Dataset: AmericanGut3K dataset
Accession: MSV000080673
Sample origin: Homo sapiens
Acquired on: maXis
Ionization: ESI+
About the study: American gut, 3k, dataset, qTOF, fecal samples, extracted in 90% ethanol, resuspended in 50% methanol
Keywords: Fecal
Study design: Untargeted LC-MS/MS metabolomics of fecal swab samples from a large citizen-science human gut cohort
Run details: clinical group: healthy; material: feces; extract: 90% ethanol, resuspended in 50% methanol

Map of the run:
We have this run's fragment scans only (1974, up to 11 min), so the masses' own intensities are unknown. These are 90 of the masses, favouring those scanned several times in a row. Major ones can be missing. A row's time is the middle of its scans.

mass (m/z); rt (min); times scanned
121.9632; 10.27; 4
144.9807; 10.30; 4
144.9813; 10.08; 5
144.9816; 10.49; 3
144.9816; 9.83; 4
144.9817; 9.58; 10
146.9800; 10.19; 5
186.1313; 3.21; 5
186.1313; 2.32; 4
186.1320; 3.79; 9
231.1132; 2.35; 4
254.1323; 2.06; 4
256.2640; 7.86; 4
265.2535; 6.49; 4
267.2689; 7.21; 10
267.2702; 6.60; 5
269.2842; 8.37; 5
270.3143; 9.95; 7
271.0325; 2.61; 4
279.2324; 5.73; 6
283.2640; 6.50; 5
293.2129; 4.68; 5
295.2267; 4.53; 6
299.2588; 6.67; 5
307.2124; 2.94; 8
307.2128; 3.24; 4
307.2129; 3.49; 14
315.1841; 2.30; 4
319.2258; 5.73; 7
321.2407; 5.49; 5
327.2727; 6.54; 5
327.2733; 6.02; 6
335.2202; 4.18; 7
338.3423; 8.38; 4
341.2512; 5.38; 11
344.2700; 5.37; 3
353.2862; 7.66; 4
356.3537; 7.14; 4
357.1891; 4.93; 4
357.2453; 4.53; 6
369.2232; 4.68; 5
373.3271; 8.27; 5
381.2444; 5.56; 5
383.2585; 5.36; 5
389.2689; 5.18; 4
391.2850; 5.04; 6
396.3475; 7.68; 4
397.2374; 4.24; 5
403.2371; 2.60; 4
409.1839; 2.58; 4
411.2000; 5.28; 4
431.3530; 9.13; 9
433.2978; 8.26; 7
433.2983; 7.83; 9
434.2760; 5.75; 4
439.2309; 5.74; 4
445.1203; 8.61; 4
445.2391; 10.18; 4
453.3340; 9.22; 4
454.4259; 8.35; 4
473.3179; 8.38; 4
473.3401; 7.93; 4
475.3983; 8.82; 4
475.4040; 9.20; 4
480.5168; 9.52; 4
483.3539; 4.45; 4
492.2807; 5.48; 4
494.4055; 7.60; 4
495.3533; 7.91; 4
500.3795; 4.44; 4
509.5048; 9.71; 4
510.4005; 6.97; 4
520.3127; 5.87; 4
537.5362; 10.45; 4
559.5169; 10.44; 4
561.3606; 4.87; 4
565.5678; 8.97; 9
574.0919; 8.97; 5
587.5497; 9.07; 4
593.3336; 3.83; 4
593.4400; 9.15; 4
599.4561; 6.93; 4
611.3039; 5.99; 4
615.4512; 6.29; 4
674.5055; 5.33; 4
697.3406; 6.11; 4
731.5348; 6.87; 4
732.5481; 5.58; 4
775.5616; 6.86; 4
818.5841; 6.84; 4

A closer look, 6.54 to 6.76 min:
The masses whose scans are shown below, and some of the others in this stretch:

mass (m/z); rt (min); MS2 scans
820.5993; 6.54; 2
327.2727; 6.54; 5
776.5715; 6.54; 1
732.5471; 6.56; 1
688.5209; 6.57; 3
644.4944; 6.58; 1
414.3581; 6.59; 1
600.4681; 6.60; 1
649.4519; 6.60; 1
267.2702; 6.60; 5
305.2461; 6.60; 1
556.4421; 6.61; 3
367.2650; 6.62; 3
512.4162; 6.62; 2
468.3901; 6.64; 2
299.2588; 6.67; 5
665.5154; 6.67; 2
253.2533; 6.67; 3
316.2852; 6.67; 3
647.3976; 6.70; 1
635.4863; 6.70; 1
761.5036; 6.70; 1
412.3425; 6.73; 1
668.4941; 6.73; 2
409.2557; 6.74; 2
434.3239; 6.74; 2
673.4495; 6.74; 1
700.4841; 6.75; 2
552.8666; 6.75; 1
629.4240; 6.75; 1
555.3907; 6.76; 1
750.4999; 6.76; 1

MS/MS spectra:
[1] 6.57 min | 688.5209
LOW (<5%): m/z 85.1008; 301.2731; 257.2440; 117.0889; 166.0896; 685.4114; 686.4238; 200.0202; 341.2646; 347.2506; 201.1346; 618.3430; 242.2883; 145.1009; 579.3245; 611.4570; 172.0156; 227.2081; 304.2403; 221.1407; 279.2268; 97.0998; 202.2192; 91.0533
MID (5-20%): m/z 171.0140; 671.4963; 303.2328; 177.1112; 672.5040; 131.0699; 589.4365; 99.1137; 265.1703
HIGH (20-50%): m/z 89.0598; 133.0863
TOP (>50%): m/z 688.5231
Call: Ion C34H74NO12+, likely [M+NH4]+ of C34H70O12; structure open. Estimated probability 0.83. Class: Organooxygen compounds.
Fragment ions:
- 85.1008 C6H13+
- 89.0598 C4H9O2+
- 91.0533 C7H7+
- 131.0699 C6H11O3+
- 133.0863 C6H13O3+
- 145.1009 C11H13+
- 177.1112 C8H17O4+
- 221.1407 C13H19NO2+•
- 301.2731 C18H37O3+
- 303.2328 C20H31O2+
- 304.2403 C20H32O2+•
- 671.4963 C34H71O12+ (loss of NH3)
- 688.5231 C34H74NO12+ (precursor)
Possible structures for C34H70O12 [M+NH4]+ (probability):
- CCCCCCCCCCCCOCCOCCOCCOCCOCCOCCOCCOCCOCCOCCOCCO, p=38%
- CCCCCCCCCOCCOCCOCCOCCOCCOCCOCCOCCOCCOCCOCCOCCC, p=10%
- something else, p=52%

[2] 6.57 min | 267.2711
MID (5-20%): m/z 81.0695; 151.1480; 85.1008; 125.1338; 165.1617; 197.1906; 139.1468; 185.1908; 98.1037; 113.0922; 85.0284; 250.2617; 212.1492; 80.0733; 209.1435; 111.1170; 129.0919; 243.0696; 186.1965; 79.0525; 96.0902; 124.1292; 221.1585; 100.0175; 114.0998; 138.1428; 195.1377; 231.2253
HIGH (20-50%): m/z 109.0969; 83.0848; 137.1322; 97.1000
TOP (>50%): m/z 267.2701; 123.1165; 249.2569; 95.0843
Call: No confident match or formula.

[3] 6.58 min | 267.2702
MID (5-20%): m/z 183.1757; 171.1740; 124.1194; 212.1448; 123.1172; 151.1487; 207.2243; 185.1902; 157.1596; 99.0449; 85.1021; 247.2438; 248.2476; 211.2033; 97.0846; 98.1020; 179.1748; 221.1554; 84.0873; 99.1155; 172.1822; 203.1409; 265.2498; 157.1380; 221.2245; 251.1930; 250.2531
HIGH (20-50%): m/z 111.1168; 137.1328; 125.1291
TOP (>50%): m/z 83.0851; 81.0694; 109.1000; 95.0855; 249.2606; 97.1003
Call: Composition C18H35O+; not identified further. Estimated probability 1.00.
Fragment ions:
- 81.0694 C6H9+ (loss of C12H26O)
- 83.0851 C6H11+ (loss of C12H24O)
- 95.0855 C7H11+ (loss of C11H24O)
- 97.1003 C7H13+ (loss of C11H22O)
- 109.1000 C8H13+ (loss of C10H22O)
- 111.1168 C8H15+ (loss of C10H20O)
- 123.1172 C9H15+ (loss of C9H20O)
- 137.1328 C10H17+ (loss of C8H18O)
- 151.1487 C11H19+ (loss of C7H16O)
- 171.1740 C11H23O+ (loss of C7H12)
- 185.1902 C12H25O+ (loss of C6H10)
- 221.2245 C16H29+ (loss of C2H6O)

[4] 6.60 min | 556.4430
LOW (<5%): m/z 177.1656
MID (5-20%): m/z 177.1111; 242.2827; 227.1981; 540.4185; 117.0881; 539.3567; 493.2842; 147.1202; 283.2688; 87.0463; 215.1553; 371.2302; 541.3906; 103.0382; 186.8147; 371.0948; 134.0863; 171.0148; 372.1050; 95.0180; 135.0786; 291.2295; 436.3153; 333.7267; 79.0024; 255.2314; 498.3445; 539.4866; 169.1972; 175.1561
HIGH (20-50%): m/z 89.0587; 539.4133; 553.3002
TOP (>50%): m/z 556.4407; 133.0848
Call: Ion formula probably C28H62NO9+. Estimated probability 0.90. Class: Organooxygen compounds.
Fragment ions:
- 89.0587 C4H9O2+
- 103.0382 C4H7O3+
- 133.0848 C6H13O3+
- 177.1111 C8H17O4+
- 242.2827 C16H36N+
- 255.2314 C16H31O2+
- 291.2295 C19H31O2+
- 539.4133 C28H59O9+ (loss of NH3)
- 556.4407 C28H62NO9+ (precursor)

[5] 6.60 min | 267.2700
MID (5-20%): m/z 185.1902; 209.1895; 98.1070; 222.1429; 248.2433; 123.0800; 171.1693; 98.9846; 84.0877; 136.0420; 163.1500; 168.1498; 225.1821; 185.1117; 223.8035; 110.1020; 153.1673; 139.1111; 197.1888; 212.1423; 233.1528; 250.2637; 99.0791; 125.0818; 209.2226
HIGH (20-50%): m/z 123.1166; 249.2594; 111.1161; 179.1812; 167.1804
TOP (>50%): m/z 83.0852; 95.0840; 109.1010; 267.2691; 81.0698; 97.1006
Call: Composition C18H35O+; not identified further. Estimated probability 1.00.
Fragment ions:
- 81.0698 C6H9+ (loss of C12H26O)
- 83.0852 C6H11+ (loss of C12H24O)
- 97.1006 C7H13+ (loss of C11H22O)
- 109.1010 C8H13+ (loss of C10H22O)
- 111.1161 C8H15+ (loss of C10H20O)
- 123.1166 C9H15+ (loss of C9H20O)
- 139.1111 C9H15O+ (loss of C9H20)
- 185.1902 C12H25O+ (loss of C6H10)
- 197.1888 C13H25O+ (loss of C5H10)
- 209.1895 C14H25O+ (loss of C4H10)
- 267.2691 C18H35O+ (precursor)

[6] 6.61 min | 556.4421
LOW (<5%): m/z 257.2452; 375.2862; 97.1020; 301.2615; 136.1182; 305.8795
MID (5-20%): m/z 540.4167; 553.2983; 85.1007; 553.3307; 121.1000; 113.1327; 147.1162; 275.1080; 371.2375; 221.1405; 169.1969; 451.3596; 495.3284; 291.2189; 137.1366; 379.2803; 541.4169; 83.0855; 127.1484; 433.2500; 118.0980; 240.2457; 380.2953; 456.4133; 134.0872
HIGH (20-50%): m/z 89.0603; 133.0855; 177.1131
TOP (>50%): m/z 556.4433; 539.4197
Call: Ion C28H62NO9+, likely [M+NH4]+ of C28H58O9; structure open.

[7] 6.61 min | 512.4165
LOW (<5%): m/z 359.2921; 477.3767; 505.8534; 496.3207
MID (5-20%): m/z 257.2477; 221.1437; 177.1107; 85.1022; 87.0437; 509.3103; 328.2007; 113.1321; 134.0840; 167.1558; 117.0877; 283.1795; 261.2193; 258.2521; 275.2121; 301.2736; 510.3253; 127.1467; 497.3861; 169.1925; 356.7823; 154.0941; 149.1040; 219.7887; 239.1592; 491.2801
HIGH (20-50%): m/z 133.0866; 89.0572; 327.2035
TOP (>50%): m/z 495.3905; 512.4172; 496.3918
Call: Ion formula probably C26H58NO8+. A better scan would help confirm this. Estimated probability 0.73.
Fragment ions:
- 87.0437 C4H7O2+
- 113.1321 C8H17+
- 133.0866 C6H13O3+
- 177.1107 C8H17O4+
- 257.2477 C16H33O2+
- 261.2193 C18H29O+
- 477.3767 C26H53O7+ (loss of H2O + NH3)
- 495.3905 C26H55O8+ (loss of NH3)
- 512.4172 C26H58NO8+ (precursor)
Possible structures for C26H54O8 [M+NH4]+ (probability):
- Dodecylheptaglycol, CCCCCCCCCCCCOCCOCCOCCOCCOCCOCCOCCO, p=24%
- something else, p=76%

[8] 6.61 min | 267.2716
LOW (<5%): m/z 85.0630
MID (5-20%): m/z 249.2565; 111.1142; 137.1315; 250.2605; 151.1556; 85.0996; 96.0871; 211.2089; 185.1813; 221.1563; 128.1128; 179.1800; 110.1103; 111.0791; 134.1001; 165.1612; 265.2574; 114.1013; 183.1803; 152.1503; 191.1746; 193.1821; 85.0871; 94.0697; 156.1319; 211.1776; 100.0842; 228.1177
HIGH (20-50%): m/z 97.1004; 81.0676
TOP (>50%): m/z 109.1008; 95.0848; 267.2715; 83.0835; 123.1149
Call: Not annotated.

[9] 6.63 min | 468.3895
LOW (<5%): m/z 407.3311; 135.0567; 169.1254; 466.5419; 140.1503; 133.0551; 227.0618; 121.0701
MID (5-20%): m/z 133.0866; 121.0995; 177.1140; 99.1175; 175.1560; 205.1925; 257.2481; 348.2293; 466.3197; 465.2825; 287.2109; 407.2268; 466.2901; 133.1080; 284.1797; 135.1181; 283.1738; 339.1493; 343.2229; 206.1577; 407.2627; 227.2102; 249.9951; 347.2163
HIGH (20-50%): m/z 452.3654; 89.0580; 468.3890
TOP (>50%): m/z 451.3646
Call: Ion C24H54NO7+, likely [M+NH4]+ of C24H50O7; structure open. A better scan would help confirm this. Estimated probability 0.70.
Fragment ions:
- 99.1175 C7H15+
- 257.2481 C16H33O2+
- 283.1738 C12H27O7+ (loss of C12H27N)
- 451.3646 C24H51O7+ (loss of NH3)
- 468.3890 C24H54NO7+ (precursor)
Possible structures for C24H50O7 [M+NH4]+ (probability):
- Hexaethylene glycol monododecyl ether, CCCCCCCCCCCCOCCOCCOCCOCCOCCOCCO, p=27%
- something else, p=73%

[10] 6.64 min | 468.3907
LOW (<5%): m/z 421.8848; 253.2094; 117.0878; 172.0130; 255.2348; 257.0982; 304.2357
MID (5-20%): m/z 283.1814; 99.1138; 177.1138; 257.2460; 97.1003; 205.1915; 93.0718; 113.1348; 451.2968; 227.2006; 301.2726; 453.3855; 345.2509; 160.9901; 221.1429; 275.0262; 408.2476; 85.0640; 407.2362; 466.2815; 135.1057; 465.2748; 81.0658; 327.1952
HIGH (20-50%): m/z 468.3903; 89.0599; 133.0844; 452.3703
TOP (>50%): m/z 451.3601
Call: Ion C24H54NO7+, likely [M+NH4]+ of C24H50O7; structure open. A better scan would help confirm this. Estimated probability 0.70.
Fragment ions:
- 85.0640 C5H9O+
- 97.1003 C7H13+
- 227.2006 C14H27O2+
- 257.2460 C16H33O2+
- 451.3601 C24H51O7+ (loss of NH3)
- 468.3903 C24H54NO7+ (precursor)
Possible structures for C24H50O7 [M+NH4]+ (probability):
- Hexaethylene glycol monododecyl ether, CCCCCCCCCCCCOCCOCCOCCOCCOCCOCCO, p=27%
- something else, p=73%

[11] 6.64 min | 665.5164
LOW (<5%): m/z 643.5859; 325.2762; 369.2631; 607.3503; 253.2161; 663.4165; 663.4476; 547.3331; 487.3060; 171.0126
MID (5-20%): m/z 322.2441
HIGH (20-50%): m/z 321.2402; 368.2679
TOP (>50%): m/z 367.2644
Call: Ion formula probably C43H69O5+. Estimated probability 0.51.
Fragment ions:
- 321.2402 C20H33O3+
- 367.2644 C25H35O2+

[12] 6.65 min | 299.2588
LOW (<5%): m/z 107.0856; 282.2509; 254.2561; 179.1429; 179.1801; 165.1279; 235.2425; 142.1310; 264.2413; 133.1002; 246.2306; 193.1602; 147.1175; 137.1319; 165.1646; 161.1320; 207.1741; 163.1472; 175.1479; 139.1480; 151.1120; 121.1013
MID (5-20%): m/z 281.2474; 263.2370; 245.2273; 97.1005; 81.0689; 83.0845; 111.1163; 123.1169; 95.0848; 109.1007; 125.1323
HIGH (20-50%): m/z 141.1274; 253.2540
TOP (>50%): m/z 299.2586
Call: Ion C18H35O3+, likely [M+H]+ of C18H34O3; structure open. Estimated probability 0.89. Class: Fatty Acyls.
Fragment ions:
- 81.0689 C6H9+
- 83.0845 C6H11+
- 95.0848 C7H11+
- 97.1005 C7H13+
- 107.0856 C8H11+
- 109.1007 C8H13+ (loss of C10H22O3)
- 111.1163 C8H15+ (loss of C10H20O3)
- 121.1013 C9H13+
- 123.1169 C9H15+ (loss of C9H20O3)
- 125.1323 C9H17+ (loss of C9H18O3)
- 133.1002 C10H13+
- 137.1319 C10H17+ (loss of C8H18O3)
- 139.1480 C10H19+ (loss of C8H16O3)
- 141.1274 C9H17O+ (loss of C9H18O2)
- 147.1175 C11H15+
- 151.1120 C10H15O+
- 161.1320 C12H17+
- 163.1472 C12H19+
- 179.1801 C13H23+ (loss of C5H12O3)
- 235.2425 C17H31+ (loss of CH2O2 + H2O)
- 245.2273 C18H29+ (loss of 3 H2O)
- 263.2370 C18H31O+ (loss of 2 H2O)
- 281.2474 C18H33O2+ (loss of H2O)
- 299.2586 C18H35O3+ (precursor)
Possible structures for C18H34O3 [M+H]+ (probability):
- 10-Oxooctadecanoic acid, CCCCCCCCC(=O)CCCCCCCCC(=O)O, p=26%
- FA 18:1+1O, CCCCCCCCC1OC1CCCCCCCC(=O)O, p=5%
- something else, p=69%

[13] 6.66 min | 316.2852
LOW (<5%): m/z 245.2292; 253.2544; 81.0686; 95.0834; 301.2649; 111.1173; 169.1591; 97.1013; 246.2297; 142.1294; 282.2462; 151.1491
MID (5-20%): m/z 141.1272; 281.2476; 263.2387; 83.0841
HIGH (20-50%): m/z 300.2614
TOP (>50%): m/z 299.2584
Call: Comes out with scan 12, and the two masses fit one molecule, C18H34O3, as [M+H]+ there and [M+NH4]+ here. That would make the ion C18H38NO3+.
Fragment ions:
- 141.1272 C9H17O+ (loss of C9H21NO2)
- 281.2476 C18H33O2+ (loss of H2O + NH3)
- 299.2584 C18H35O3+ (loss of NH3)

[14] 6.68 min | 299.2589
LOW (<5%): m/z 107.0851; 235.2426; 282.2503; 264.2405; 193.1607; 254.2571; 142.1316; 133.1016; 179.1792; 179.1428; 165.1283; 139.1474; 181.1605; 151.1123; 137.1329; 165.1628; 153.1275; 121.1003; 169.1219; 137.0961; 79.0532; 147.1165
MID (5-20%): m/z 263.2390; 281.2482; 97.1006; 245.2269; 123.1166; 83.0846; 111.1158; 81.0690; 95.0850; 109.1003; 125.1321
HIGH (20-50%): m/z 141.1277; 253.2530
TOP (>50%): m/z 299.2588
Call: Ion C18H35O3+, likely [M+H]+ of C18H34O3; structure open. Estimated probability 0.89. Class: Fatty Acyls.
Fragment ions:
- 79.0532 C6H7+
- 81.0690 C6H9+
- 83.0846 C6H11+
- 95.0850 C7H11+
- 97.1006 C7H13+
- 107.0851 C8H11+
- 109.1003 C8H13+ (loss of C10H22O3)
- 111.1158 C8H15+ (loss of C10H20O3)
- 121.1003 C9H13+
- 123.1166 C9H15+ (loss of C9H20O3)
- 125.1321 C9H17+ (loss of C9H18O3)
- 133.1016 C10H13+
- 137.0961 C9H13O+
- 137.1329 C10H17+ (loss of C8H18O3)
- 139.1474 C10H19+ (loss of C8H16O3)
- 141.1277 C9H17O+ (loss of C9H18O2)
- 147.1165 C11H15+
- 151.1123 C10H15O+
- 153.1275 C10H17O+ (loss of C8H18O2)
- 165.1628 C12H21+ (loss of C6H14O3)
- 169.1219 C10H17O2+ (loss of C8H18O)
- 179.1792 C13H23+ (loss of C5H12O3)
- 235.2426 C17H31+ (loss of CH2O2 + H2O)
- 245.2269 C18H29+ (loss of 3 H2O)
- 253.2530 C17H33O+ (loss of CH2O2)
- 281.2482 C18H33O2+ (loss of H2O)
- 299.2588 C18H35O3+ (precursor)
Possible structures for C18H34O3 [M+H]+ (probability):
- 10-Oxooctadecanoic acid, CCCCCCCCC(=O)CCCCCCCCC(=O)O, p=26%
- FA 18:1+1O, CCCCCCCCC1OC1CCCCCCCC(=O)O, p=5%
- something else, p=69%

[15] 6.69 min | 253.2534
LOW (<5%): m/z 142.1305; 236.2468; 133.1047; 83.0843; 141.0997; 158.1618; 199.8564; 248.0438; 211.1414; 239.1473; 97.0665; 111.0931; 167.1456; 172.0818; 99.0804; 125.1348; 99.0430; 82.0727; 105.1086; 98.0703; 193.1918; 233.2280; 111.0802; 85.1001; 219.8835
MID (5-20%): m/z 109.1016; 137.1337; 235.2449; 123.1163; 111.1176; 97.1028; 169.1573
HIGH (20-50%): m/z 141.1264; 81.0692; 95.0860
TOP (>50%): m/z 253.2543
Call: Ranked ion formulas (unconfirmed): C17H33O+ 0.94. Assuming C17H33O+: assigned ions: 169.1573 C11H21O+, 141.1264 C9H17O+, 123.1163 C9H15+, 111.1176 C8H15+, 111.0802 C7H11O+, 109.1016 C8H13+, 99.0804 C6H11O+, 95.0860 C7H11+, 85.1001 C6H13+, 81.0692 C6H9+.

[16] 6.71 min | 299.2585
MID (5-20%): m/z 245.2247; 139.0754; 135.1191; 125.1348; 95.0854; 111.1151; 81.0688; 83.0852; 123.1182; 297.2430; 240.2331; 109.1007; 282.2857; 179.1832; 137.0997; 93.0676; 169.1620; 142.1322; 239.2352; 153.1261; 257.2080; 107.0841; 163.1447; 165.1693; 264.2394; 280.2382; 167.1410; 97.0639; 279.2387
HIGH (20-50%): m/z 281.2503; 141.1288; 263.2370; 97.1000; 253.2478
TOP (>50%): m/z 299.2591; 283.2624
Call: Composition C18H35O3+; not identified further.

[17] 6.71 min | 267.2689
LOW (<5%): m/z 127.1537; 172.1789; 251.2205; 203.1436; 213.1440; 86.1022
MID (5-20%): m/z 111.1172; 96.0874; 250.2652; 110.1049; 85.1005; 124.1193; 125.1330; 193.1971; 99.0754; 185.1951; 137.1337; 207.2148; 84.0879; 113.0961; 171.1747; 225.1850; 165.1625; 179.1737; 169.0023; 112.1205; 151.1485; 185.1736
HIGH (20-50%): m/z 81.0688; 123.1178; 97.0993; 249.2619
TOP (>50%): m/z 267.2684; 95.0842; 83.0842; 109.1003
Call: Ion formula probably C18H35O+. Possibly formed in the source.

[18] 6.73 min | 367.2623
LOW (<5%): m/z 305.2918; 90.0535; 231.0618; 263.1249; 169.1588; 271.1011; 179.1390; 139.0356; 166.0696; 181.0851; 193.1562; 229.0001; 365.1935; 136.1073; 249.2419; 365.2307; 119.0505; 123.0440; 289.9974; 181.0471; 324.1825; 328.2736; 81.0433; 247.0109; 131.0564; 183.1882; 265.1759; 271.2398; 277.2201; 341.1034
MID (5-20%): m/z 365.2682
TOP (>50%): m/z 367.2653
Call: Low-mass fragments fit 169.1588 C11H21O+, 123.0440 C7H7O2+.

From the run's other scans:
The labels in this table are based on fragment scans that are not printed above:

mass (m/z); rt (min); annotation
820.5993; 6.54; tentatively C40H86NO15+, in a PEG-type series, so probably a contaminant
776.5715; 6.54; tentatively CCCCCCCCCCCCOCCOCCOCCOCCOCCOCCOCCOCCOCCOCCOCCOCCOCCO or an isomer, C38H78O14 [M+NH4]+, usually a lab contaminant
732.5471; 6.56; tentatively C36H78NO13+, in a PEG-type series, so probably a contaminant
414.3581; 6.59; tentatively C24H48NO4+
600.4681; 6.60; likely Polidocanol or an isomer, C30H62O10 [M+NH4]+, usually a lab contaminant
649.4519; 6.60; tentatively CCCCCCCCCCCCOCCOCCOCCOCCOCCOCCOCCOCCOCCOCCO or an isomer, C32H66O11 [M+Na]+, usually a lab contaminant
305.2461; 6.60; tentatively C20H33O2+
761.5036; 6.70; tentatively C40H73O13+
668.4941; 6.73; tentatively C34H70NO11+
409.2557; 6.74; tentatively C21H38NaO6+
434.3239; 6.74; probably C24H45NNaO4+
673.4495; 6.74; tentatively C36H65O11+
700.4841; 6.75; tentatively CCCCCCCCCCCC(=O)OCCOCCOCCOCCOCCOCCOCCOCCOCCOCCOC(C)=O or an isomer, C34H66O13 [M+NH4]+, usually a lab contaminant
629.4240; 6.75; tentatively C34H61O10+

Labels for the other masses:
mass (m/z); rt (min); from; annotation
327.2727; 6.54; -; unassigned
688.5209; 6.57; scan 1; probably C34H70O12 [M+NH4]+, in a PEG-type series, so probably a contaminant
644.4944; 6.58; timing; probably [M+NH4]+ of the molecule that gives 649.4519 (tentatively CCCCCCCCCCCCOCCOCCOCCOCCOCCOCCOCCOCCOCCOCCO or an isomer), usually a lab contaminant
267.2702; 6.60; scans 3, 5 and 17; C18H35O+
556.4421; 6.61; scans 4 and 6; probably C28H58O9 [M+NH4]+, in a PEG-type series, so probably a contaminant
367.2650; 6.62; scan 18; unassigned
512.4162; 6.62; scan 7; tentatively C26H58NO8+, in a PEG-type series, so probably a contaminant
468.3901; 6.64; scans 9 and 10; probably C24H50O7 [M+NH4]+, in a PEG-type series, so probably a contaminant
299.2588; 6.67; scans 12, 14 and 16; probably C18H34O3 [M+H]+
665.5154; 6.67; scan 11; tentatively C43H69O5+
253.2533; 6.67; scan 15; unassigned
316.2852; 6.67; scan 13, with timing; probably [M+NH4]+ of the molecule that gives 299.2588 (C18H34O3)
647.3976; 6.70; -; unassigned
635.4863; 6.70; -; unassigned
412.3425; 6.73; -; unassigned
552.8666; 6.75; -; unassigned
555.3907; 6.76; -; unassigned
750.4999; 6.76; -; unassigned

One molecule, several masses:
- At 6.60 min, 2 masses probably come from one molecule, tentatively CCCCCCCCCCCCOCCOCCOCCOCCOCCOCCOCCOCCOCCOCCO or an isomer (C32H66O11), usually a lab contaminant: 649.4519 [M+Na]+ and 644.4944 [M+NH4]+.
- At 6.67 min, 2 masses probably come from one molecule, C18H34O3: 299.2588 [M+H]+ and 316.2852 [M+NH4]+.